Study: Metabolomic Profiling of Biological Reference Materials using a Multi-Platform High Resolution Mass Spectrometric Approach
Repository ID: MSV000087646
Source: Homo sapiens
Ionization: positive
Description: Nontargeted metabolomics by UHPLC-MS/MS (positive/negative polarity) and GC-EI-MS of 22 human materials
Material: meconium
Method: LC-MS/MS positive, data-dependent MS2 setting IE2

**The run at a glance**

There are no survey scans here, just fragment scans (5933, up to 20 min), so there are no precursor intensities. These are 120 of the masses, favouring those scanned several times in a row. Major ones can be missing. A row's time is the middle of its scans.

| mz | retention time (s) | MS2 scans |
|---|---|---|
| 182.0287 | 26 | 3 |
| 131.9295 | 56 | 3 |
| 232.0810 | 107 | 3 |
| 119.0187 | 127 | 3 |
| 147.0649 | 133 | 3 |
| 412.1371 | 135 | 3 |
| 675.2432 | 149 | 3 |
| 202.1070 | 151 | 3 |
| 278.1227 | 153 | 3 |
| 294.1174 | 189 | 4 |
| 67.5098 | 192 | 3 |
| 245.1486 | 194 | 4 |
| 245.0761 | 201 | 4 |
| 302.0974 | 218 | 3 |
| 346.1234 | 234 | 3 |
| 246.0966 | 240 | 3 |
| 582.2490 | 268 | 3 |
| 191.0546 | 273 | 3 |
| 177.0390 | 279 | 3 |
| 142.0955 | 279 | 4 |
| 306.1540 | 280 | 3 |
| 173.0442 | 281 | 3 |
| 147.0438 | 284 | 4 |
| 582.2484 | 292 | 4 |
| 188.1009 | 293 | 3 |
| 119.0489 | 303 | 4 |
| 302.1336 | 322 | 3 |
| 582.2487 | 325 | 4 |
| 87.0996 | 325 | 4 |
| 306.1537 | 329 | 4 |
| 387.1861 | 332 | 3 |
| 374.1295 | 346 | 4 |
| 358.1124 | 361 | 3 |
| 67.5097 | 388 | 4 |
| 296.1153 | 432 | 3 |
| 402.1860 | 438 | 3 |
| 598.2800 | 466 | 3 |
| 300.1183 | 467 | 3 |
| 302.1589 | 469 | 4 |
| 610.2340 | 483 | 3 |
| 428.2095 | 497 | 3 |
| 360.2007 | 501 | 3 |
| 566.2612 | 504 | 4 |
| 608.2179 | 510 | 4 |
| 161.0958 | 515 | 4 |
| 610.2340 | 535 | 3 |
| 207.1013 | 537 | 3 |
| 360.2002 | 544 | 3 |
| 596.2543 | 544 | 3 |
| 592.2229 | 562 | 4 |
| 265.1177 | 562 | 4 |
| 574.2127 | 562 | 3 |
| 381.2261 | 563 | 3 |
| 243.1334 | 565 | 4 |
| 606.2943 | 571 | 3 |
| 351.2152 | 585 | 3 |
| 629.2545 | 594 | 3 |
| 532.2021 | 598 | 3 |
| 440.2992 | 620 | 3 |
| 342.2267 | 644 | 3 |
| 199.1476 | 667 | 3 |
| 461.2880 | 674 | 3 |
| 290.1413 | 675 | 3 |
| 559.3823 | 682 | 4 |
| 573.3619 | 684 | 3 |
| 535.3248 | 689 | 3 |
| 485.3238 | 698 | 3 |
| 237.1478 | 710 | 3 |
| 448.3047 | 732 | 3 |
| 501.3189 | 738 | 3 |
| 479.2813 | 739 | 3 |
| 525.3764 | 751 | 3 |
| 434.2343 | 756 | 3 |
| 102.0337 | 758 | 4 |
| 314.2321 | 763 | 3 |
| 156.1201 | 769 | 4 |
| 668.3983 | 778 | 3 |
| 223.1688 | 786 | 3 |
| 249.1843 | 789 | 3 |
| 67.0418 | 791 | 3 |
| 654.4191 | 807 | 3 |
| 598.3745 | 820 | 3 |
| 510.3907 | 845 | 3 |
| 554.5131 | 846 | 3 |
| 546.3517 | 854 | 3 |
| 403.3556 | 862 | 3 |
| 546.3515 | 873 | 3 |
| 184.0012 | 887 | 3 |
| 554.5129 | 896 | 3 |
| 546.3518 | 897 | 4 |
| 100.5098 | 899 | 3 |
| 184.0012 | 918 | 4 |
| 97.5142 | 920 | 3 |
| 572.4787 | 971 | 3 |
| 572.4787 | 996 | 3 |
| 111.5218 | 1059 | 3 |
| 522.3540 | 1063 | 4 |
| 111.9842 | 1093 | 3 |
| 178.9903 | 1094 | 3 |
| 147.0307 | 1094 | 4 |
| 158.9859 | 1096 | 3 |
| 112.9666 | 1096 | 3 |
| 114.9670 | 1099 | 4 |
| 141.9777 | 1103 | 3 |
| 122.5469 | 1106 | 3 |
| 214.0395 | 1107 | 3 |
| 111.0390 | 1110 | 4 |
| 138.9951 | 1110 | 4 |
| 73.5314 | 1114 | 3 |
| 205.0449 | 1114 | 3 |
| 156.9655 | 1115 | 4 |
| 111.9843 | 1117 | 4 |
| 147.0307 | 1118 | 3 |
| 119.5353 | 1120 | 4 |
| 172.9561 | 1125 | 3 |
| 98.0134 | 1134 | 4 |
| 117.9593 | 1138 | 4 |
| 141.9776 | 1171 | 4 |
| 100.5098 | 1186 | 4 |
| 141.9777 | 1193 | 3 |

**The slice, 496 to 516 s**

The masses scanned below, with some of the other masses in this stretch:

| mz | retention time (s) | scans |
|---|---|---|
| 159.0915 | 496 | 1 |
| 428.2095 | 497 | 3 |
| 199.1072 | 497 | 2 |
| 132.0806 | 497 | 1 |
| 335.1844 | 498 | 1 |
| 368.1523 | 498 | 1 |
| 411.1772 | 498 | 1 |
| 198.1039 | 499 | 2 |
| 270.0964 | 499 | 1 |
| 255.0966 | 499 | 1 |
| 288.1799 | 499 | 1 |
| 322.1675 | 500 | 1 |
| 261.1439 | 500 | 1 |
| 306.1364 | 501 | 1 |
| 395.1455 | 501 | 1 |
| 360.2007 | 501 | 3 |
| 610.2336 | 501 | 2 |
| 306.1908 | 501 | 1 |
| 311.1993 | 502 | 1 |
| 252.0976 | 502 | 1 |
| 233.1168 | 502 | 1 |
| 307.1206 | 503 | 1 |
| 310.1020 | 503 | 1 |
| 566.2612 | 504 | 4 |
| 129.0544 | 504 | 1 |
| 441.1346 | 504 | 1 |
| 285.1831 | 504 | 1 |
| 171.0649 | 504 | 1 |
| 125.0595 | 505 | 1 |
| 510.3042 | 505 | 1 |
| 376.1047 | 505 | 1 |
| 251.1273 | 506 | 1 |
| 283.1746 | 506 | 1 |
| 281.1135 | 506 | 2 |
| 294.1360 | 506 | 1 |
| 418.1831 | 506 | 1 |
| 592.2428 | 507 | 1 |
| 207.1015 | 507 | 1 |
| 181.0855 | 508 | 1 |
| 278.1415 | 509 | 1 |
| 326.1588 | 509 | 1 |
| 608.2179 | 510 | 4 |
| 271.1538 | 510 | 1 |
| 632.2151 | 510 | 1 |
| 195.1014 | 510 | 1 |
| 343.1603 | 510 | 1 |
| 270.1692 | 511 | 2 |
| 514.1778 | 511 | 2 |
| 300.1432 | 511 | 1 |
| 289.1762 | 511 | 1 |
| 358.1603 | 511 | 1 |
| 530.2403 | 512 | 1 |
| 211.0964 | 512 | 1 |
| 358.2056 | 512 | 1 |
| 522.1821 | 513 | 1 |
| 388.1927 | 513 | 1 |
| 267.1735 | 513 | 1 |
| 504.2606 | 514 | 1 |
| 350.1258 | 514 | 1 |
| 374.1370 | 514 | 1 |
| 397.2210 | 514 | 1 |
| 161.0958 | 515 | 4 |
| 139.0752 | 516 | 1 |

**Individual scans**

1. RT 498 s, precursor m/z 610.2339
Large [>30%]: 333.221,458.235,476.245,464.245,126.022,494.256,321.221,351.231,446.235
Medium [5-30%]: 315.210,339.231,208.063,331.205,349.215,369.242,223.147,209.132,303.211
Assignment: C26H44NO11S2+; most likely C26H43NO11S2 as [M+H]+. No structure assigned. (p = 0.95). Class: Steroids and steroid derivatives.
Fragment ions:
- 126.022 C2H8NO3S+
- 208.063 C7H14NO4S+
- 209.132 C16H17+
- 223.147 C17H19+
- 303.211 C23H27+
- 315.210 C24H27+
- 321.221 C23H29O+
- 331.205 C24H27O+
- 333.221 C24H29O+
- 339.231 C23H31O2+
- 349.215 C24H29O2+
- 351.231 C24H31O2+
- 369.242 C24H33O3+
- 446.235 C25H36NO4S+
- 464.245 C25H38NO5S+

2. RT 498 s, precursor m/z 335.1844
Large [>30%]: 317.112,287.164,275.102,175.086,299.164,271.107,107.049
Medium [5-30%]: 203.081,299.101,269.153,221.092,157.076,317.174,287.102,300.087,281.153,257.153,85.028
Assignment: C19H27O5+; most likely C19H26O5 as [M+H]+. No structure assigned. Some main peaks are unassigned, so the spectrum may be mixed.

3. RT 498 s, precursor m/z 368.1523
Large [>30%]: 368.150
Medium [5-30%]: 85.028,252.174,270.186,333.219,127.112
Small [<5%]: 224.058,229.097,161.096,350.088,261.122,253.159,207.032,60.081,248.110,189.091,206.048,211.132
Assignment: Low-mass fragments fit 127.112 C8H15O+, 85.028 C4H5O2+, 60.081 C3H10N+. No confident formula. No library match.

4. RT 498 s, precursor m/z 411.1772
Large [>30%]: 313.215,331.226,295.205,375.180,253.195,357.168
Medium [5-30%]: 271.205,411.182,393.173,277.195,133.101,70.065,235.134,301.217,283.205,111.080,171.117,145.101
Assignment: Low-mass fragments fit 171.117 C13H15+, 145.101 C11H13+, 133.101 C10H13+, 111.080 C7H11O+, 70.065 C4H8N+. No confident formula. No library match.

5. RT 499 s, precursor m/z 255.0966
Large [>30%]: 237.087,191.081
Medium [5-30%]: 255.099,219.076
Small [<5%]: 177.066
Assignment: Ion formula C11H15N2O5+; adduct and structure open. (p = 1.00).
Fragment ions:
- 191.081 C10H11N2O2+ loss of CH2O2 + H2O
- 219.076 C11H11N2O3+ loss of 2 H2O
- 237.087 C11H13N2O4+ loss of H2O
- 255.099 C11H15N2O5+ precursor

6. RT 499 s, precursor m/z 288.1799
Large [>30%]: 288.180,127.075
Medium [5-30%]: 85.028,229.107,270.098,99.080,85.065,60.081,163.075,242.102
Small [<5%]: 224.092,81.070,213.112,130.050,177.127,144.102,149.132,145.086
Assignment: Lipid: CAR 7:1;O (C14H25NO5, [M+H]+).
Fragment ions:
- 60.081 C3H10N+
- 81.070 C6H9+
- 85.028 C4H5O2+
- 85.065 C5H9O+
- 99.080 C6H11O+ loss of C8H15NO4
- 127.075 C7H11O2+ loss of C7H15NO3
- 130.050 C5H8NO3+ loss of C9H18O2
- 144.102 C7H14NO2+ loss of C7H12O3
- 145.086 C7H13O3+ loss of C7H13NO2
- 149.132 C11H17+ loss of C3H9NO5
- 177.127 C12H17O+
- 213.112 C11H17O4+ loss of C3H9NO
- 229.107 C11H17O5+ loss of C3H9N
- 288.180 C14H26NO5+ precursor

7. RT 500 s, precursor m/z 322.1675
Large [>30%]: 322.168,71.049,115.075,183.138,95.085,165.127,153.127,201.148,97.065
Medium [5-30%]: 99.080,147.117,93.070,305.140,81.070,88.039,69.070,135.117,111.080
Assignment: C14H28NO5S+; most likely C14H27NO5S as [M+H]+. No structure assigned. (p = 0.95). Class: Carboxylic acids and derivatives.
Fragment ions:
- 69.070 C5H9+
- 71.049 C4H7O+
- 81.070 C6H9+
- 88.039 C3H6NO2+
- 93.070 C7H9+
- 95.085 C7H11+
- 97.065 C6H9O+
- 99.080 C6H11O+
- 111.080 C7H11O+
- 115.075 C6H11O2+
- 135.117 C10H15+
- 147.117 C11H15+
- 153.127 C10H17O+ loss of C4H11NO4S
- 165.127 C11H17O+
- 183.138 C11H19O2+ loss of C3H9NO3S
- 201.148 C11H21O3+ loss of C3H7NO2S
- 305.140 C14H25O5S+ loss of NH3
- 322.168 C14H28NO5S+ precursor

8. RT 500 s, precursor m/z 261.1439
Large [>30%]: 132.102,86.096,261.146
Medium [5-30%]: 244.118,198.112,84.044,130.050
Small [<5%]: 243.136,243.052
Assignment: Putatively gamma-Glutamylleucine (C11H20N2O5, [M+H]+): CC(C)CC(N=C(O)CCC(N)C(=O)O)C(=O)O No standard was run, so an isomer is possible. (Organic acids and derivatives / Carboxylic acids and derivatives).
Fragment ions:
- 84.044 C4H6NO+ loss of C7H15NO4
- 86.096 C5H12N+ loss of C6H9NO5
- 130.050 C5H8NO3+ loss of C6H13NO2
- 132.102 C6H14NO2+ loss of C5H7NO3
- 198.112 C10H16NO3+ loss of CH5NO2
- 244.118 C11H18NO5+ loss of NH3
- 261.146 C11H21N2O5+ precursor

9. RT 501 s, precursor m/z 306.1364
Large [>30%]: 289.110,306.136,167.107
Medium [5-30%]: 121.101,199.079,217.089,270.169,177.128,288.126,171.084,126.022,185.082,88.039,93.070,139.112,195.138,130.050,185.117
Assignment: Ion formula probably C13H24NO5S+. (p = 0.89).
Fragment ions:
- 88.039 C3H6NO2+
- 93.070 C7H9+
- 121.101 C9H13+ loss of C4H11NO5S
- 126.022 C2H8NO3S+ loss of C11H16O2
- 130.050 C5H8NO3+ loss of C8H16O2S
- 139.112 C9H15O+ loss of C4H9NO4S
- 167.107 C10H15O2+ loss of C3H9NO3S
- 171.084 C9H15OS+ loss of C4H9NO4
- 177.128 C12H17O+
- 185.117 C10H17O3+ loss of C3H7NO2S
- 195.138 C12H19O2+ loss of CH5NO3S
- 199.079 C10H15O2S+ loss of C3H9NO3
- 217.089 C10H17O3S+ loss of C3H7NO2
- 288.126 C13H22NO4S+ loss of H2O
- 289.110 C13H21O5S+ loss of NH3
- 306.136 C13H24NO5S+ precursor

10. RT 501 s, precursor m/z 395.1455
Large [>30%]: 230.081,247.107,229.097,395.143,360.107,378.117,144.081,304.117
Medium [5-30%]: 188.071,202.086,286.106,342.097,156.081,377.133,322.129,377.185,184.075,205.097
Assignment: C18H23N2O8+; most likely C18H22N2O8 as [M+H]+. No structure assigned. (p = 0.95).
Fragment ions:
- 144.081 C10H10N+
- 156.081 C11H10N+
- 184.075 C12H10NO+
- 188.071 C11H10NO2+
- 202.086 C12H12NO2+ loss of C6H11NO6
- 205.097 C11H13N2O2+ loss of C7H10O6
- 229.097 C13H13N2O2+ loss of C5H10O6
- 230.081 C13H12NO3+ loss of C5H11NO5
- 247.107 C13H15N2O3+ loss of C5H8O5
- 286.106 C16H16NO4+ loss of C2H7NO4
- 304.117 C16H18NO5+ loss of C2H5NO3
- 322.129 C16H20NO6+ loss of C2H3NO2
- 342.097 C18H16NO6+ loss of 2 H2O + NH3
- 360.107 C18H18NO7+ loss of H2O + NH3
- 377.133 C18H21N2O7+ loss of H2O
- 378.117 C18H20NO8+ loss of NH3
- 395.143 C18H23N2O8+ precursor

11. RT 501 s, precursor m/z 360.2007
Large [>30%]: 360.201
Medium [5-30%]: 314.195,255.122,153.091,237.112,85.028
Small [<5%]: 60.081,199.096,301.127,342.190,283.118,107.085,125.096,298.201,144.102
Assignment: C17H30NO7+; most likely C17H29NO7 as [M+H]+. No structure assigned. (p = 0.72).
Fragment ions:
- 60.081 C3H10N+
- 85.028 C4H5O2+
- 107.085 C8H11+
- 125.096 C8H13O+
- 144.102 C7H14NO2+
- 153.091 C9H13O2+
- 199.096 C10H15O4+ loss of C7H15NO3
- 255.122 C13H19O5+ loss of C4H11NO2
- 283.118 C14H19O6+
- 298.201 C16H28NO4+ loss of CH2O3
- 301.127 C14H21O7+ loss of C3H9N
- 314.195 C16H28NO5+ loss of CH2O2
- 342.190 C17H28NO6+ loss of H2O
- 360.201 C17H30NO7+ precursor

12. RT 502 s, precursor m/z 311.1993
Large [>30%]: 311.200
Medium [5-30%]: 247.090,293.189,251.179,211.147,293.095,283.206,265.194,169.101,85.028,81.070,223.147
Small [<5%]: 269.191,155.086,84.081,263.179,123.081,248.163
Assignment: Precursor loses H2O to 293.189, CH2O2 to 265.194, C2H4O2 to 251.179. Low-mass fragments fit 169.101 C13H13+, 155.086 C12H11+, 123.081 C8H11O+, 85.028 C4H5O2+, 84.081 C5H10N+, 81.070 C6H9+. No confident formula. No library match.

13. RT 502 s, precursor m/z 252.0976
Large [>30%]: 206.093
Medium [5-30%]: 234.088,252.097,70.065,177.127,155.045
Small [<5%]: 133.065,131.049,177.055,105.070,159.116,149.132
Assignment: C11H14N3O4+; most likely C11H13N3O4 as [M+H]+. No structure assigned. (p = 0.92). Class: Carboxylic acids and derivatives.
Fragment ions:
- 70.065 C4H8N+ loss of C7H6N2O4
- 131.049 C9H7O+ loss of C2H7N3O3
- 133.065 C9H9O+ loss of C2H5N3O3
- 155.045 C6H7N2O3+ loss of C5H7NO
- 206.093 C10H12N3O2+ loss of CH2O2
- 234.088 C11H12N3O3+ loss of H2O
- 252.097 C11H14N3O4+ precursor

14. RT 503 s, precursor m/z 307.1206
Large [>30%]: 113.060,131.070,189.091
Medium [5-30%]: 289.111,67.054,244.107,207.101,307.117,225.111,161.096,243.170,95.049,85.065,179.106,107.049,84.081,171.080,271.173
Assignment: Precursor loses H2O to 289.111. Low-mass fragments fit 131.070 C6H11O3+, 113.060 C6H9O2+, 107.049 C7H7O+, 95.049 C6H7O+, 85.065 C5H9O+, 84.081 C5H10N+, 67.054 C5H7+. No confident formula. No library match.

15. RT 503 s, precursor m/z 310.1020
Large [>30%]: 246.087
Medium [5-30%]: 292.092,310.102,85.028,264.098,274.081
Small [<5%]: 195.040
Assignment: Precursor loses H2O to 292.092, CH2O2 + H2O to 246.087. Candidate ion formulas, none certain: C13H16N3O6+ 0.90. The first would be C13H15N3O6 as [M+H]+. Assuming C13H16N3O6+: assigned product ions: 292.092 C13H14N3O5+, 274.081 C13H12N3O4+, 264.098 C12H14N3O4+, 246.087 C12H12N3O3+, 85.028 C4H5O2+. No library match.

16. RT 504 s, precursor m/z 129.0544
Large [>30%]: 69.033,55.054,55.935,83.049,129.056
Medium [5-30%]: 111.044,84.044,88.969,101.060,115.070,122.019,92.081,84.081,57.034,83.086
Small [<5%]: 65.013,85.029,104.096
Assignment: Ion formula C6H9O3+; adduct and structure open. (p = 1.00).
Fragment ions:
- 55.054 C4H7+ loss of C2H2O3
- 57.034 C3H5O+ loss of C3H4O2
- 69.033 C4H5O+ loss of C2H4O2
- 83.049 C5H7O+ loss of CH2O2
- 85.029 C4H5O2+ loss of C2H4O
- 101.060 C5H9O2+ loss of CO
- 111.044 C6H7O2+ loss of H2O
Structure candidates for C6H10O4 [M+H-H2O]+, most likely first:
- Isosorbide, OC1COC2C(O)COC12, p=18%
- Glucal, OCC1OC=CC(O)C1O, p=6%
- other, p=76%

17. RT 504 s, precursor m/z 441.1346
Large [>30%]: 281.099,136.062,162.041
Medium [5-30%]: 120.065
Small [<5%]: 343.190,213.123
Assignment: Low-mass fragments fit 162.041 C6H4N5O+, 136.062 C5H6N5+, 120.065 C4H10NO3+. No confident formula. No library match.

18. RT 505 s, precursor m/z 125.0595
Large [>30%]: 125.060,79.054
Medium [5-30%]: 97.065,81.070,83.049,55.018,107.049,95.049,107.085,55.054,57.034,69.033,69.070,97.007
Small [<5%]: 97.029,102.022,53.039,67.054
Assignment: Ion formula C7H9O2+; adduct and structure open. (p = 1.00).
Fragment ions:
- 53.039 C4H5+ loss of C3H4O2
- 55.018 C3H3O+ loss of C4H6O
- 55.054 C4H7+ loss of C3H2O2
- 57.034 C3H5O+ loss of C4H4O
- 67.054 C5H7+ loss of C2H2O2
- 69.033 C4H5O+ loss of C3H4O
- 69.070 C5H9+ loss of C2O2
- 79.054 C6H7+ loss of CH2O2
- 81.070 C6H9+ loss of CO2
- 83.049 C5H7O+ loss of C2H2O
- 95.049 C6H7O+ loss of CH2O
- 97.029 C5H5O2+ loss of C2H4
- 97.065 C6H9O+ loss of CO
- 107.049 C7H7O+ loss of H2O
- 125.060 C7H9O2+ precursor

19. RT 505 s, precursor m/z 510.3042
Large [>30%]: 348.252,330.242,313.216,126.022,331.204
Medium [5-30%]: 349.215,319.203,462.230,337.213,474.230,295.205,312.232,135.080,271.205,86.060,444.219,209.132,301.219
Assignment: Ion formula C27H44NO8+; adduct and structure open. (p = 0.91).
Fragment ions:
- 86.060 C4H8NO+
- 135.080 C9H11O+
- 209.132 C16H17+
- 271.205 C19H27O+
- 312.232 C21H30NO+ loss of C6H14O7
- 313.216 C21H29O2+ loss of C6H15NO6
- 330.242 C21H32NO2+ loss of C6H12O6
- 331.204 C24H27O+
- 348.252 C21H34NO3+ loss of C6H10O5
- 349.215 C24H29O2+

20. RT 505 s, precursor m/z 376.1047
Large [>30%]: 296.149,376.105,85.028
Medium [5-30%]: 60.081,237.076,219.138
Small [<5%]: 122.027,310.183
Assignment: Ion formula probably C15H22NO8S+. (p = 0.70).
Fragment ions:
- 60.081 C3H10N+
- 85.028 C4H5O2+
- 219.138 C14H19O2+ loss of CH3NO6S
- 237.076 C12H13O5+ loss of C3H9NO3S
- 296.149 C15H22NO5+ loss of SO3
- 376.105 C15H22NO8S+ precursor
Structure candidates for C15H21NO8S [M+H]+, most likely first:
- C[N+](C)(C)CC(CC(=O)[O-])OC(=O)Cc1cccc(OS(=O)(=O)O)c1 (in silico), p=7%
- C[N+](C)(C)CC(CC(=O)[O-])OC(=O)Cc1ccc(OS(=O)(=O)O)cc1 (in silico), p=4%
- other, p=89%

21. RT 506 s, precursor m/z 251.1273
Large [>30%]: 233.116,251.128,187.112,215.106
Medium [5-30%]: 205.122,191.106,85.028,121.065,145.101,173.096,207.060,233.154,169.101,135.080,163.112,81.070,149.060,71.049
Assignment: Ion formula C14H19O4+; adduct and structure open. (p = 1.00).
Fragment ions:
- 71.049 C4H7O+ loss of C10H12O3
- 81.070 C6H9+ loss of C8H10O4
- 85.028 C4H5O2+ loss of C10H14O2
- 121.065 C8H9O+ loss of C6H10O3
- 135.080 C9H11O+ loss of C5H8O3
- 145.101 C11H13+ loss of C3H6O4
- 149.060 C9H9O2+ loss of C5H10O2
- 163.112 C11H15O+ loss of C3H4O3
- 169.101 C13H13+
- 173.096 C12H13O+ loss of C2H6O3
- 187.112 C13H15O+ loss of CH2O2 + H2O
- 191.106 C12H15O2+ loss of C2H4O2
- 205.122 C13H17O2+ loss of CH2O2
- 215.106 C14H15O2+ loss of 2 H2O
- 233.116 C14H17O3+ loss of H2O
- 251.128 C14H19O4+ precursor

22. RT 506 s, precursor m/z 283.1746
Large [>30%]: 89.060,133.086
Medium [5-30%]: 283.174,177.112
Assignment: Level 2: Hexaethylene glycol | C12H26O7 | [M+H]+ | OCCOCCOCCOCCOCCOCCO. (Organic oxygen compounds / Organooxygen compounds).
Fragment ions:
- 89.060 C4H9O2+ loss of C8H18O5
- 133.086 C6H13O3+ loss of C6H14O4
- 177.112 C8H17O4+ loss of C4H10O3
- 283.174 C12H27O7+ precursor

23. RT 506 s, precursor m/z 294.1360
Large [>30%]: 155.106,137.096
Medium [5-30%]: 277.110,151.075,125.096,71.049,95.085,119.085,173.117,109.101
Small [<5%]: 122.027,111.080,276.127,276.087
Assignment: Ion formula C12H24NO5S+; adduct and structure open. (p = 0.96).
Fragment ions:
- 71.049 C4H7O+
- 95.085 C7H11+ loss of C5H13NO5S
- 109.101 C8H13+ loss of C4H11NO5S
- 119.085 C9H11+
- 125.096 C8H13O+ loss of C4H11NO4S
- 137.096 C9H13O+
- 151.075 C9H11O2+
- 155.106 C9H15O2+ loss of C3H9NO3S
- 173.117 C9H17O3+ loss of C3H7NO2S
- 277.110 C12H21O5S+ loss of NH3

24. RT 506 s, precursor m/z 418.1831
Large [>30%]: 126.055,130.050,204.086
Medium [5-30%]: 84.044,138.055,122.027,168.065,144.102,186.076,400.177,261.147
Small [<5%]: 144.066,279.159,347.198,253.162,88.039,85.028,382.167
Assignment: Low-mass fragments fit 168.065 C8H10NO3+, 144.102 C7H14NO2+, 130.050 C5H8NO3+, 126.055 C6H8NO2+, 84.044 C4H6NO+. No confident formula. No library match.

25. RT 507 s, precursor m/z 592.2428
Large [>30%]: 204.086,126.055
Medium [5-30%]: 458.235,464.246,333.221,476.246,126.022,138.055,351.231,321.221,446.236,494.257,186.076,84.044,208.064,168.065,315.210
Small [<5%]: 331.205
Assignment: Low-mass fragments fit 168.065 C8H10NO3+, 138.055 C7H8NO2+, 126.055 C6H8NO2+, 84.044 C4H6NO+. Candidate ion formulas, none certain: C35H34N3O6+ 0.10. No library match.

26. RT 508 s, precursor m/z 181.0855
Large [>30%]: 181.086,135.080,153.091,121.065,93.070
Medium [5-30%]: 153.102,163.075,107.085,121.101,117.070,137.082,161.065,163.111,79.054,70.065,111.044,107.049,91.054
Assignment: Ion formula C10H13O3+; adduct and structure open. May be an in-source fragment. (p = 1.00).
Fragment ions:
- 79.054 C6H7+ loss of C4H6O3
- 91.054 C7H7+ loss of C3H6O3
- 93.070 C7H9+ loss of C3H4O3
- 107.049 C7H7O+ loss of C3H6O2
- 107.085 C8H11+ loss of C2H2O3
- 111.044 C6H7O2+ loss of C4H6O
- 117.070 C9H9+ loss of CH2O2 + H2O
- 121.065 C8H9O+ loss of C2H4O2
- 135.080 C9H11O+ loss of CH2O2
- 153.091 C9H13O2+ loss of CO
- 163.075 C10H11O2+ loss of H2O
- 181.086 C10H13O3+ precursor

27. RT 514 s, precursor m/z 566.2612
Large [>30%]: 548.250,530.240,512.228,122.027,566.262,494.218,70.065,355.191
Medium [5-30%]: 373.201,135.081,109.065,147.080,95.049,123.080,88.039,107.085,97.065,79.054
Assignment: Ion formula probably C25H44NO11S+. Another ion of the same compound would help confirm this. (p = 0.65).
Fragment ions:
- 70.065 C4H8N+
- 79.054 C6H7+
- 88.039 C3H6NO2+
- 95.049 C6H7O+
- 97.065 C6H9O+
- 107.085 C8H11+
- 109.065 C7H9O+
- 122.027 C3H8NO2S+
- 123.080 C8H11O+
- 135.081 C9H11O+
- 147.080 C10H11O+
- 373.201 C22H29O5+
- 494.218 C22H38O10S+•
- 530.240 C25H40NO9S+ loss of 2 H2O
- 548.250 C25H42NO10S+ loss of H2O
- 566.262 C25H44NO11S+ precursor

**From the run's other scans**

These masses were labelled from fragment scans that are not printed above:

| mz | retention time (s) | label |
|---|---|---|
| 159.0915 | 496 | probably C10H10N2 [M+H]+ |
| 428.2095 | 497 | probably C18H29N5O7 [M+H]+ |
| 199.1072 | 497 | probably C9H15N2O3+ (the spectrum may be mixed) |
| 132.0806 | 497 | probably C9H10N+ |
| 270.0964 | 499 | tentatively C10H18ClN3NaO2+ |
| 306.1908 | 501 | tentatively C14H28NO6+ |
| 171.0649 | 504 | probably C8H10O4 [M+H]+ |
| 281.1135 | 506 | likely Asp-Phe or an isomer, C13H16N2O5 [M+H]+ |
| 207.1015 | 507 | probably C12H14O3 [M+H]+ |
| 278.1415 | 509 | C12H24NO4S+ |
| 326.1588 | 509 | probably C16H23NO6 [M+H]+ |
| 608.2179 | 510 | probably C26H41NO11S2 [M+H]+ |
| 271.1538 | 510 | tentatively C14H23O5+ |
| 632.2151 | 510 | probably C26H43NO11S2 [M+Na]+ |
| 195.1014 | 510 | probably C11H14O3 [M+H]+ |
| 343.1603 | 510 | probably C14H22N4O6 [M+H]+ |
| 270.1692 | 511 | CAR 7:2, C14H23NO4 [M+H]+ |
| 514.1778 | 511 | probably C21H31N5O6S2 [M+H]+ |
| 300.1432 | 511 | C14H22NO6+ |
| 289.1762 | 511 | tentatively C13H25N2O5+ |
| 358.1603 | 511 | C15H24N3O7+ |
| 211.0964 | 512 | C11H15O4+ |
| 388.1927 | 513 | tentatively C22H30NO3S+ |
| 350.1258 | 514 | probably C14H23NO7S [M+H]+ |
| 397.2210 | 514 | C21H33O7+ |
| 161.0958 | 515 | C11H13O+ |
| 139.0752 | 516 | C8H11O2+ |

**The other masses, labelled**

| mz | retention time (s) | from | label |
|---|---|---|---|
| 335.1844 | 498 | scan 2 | probably C19H26O5 [M+H]+ (the spectrum may be mixed) |
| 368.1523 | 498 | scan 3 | unlabelled |
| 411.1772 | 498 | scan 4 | unlabelled |
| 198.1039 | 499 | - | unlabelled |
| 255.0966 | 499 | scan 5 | C11H15N2O5+ |
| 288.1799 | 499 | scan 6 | CAR 7:1;O, C14H25NO5 [M+H]+ |
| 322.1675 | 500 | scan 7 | probably C14H27NO5S [M+H]+ |
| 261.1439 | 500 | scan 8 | putatively gamma-Glutamylleucine or an isomer, C11H20N2O5 [M+H]+ |
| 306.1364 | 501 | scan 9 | tentatively C13H24NO5S+ |
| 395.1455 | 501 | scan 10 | probably C18H22N2O8 [M+H]+ |
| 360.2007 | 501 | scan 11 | probably C17H29NO7 [M+H]+ |
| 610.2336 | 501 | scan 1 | probably C26H43NO11S2 [M+H]+ |
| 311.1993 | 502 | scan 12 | unlabelled |
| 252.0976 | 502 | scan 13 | probably C11H13N3O4 [M+H]+ |
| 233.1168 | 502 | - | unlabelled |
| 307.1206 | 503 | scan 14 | unlabelled |
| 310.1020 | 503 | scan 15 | unlabelled |
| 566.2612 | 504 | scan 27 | tentatively C25H44NO11S+ |
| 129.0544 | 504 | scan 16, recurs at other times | C6H9O3+ (perhaps background, or a peak's tail) |
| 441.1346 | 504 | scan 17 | unlabelled |
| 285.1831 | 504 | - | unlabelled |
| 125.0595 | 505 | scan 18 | C7H9O2+ |
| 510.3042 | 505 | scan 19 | C27H44NO8+ |
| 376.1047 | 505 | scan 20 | tentatively C15H22NO8S+ |
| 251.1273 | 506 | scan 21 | C14H19O4+ |
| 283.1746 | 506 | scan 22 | putatively Hexaethylene glycol, C12H26O7 [M+H]+, usually a lab contaminant |
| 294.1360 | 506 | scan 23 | C12H24NO5S+ |
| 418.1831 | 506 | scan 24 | unlabelled |
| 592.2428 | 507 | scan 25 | unlabelled |
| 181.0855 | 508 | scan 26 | C10H13O3+ |
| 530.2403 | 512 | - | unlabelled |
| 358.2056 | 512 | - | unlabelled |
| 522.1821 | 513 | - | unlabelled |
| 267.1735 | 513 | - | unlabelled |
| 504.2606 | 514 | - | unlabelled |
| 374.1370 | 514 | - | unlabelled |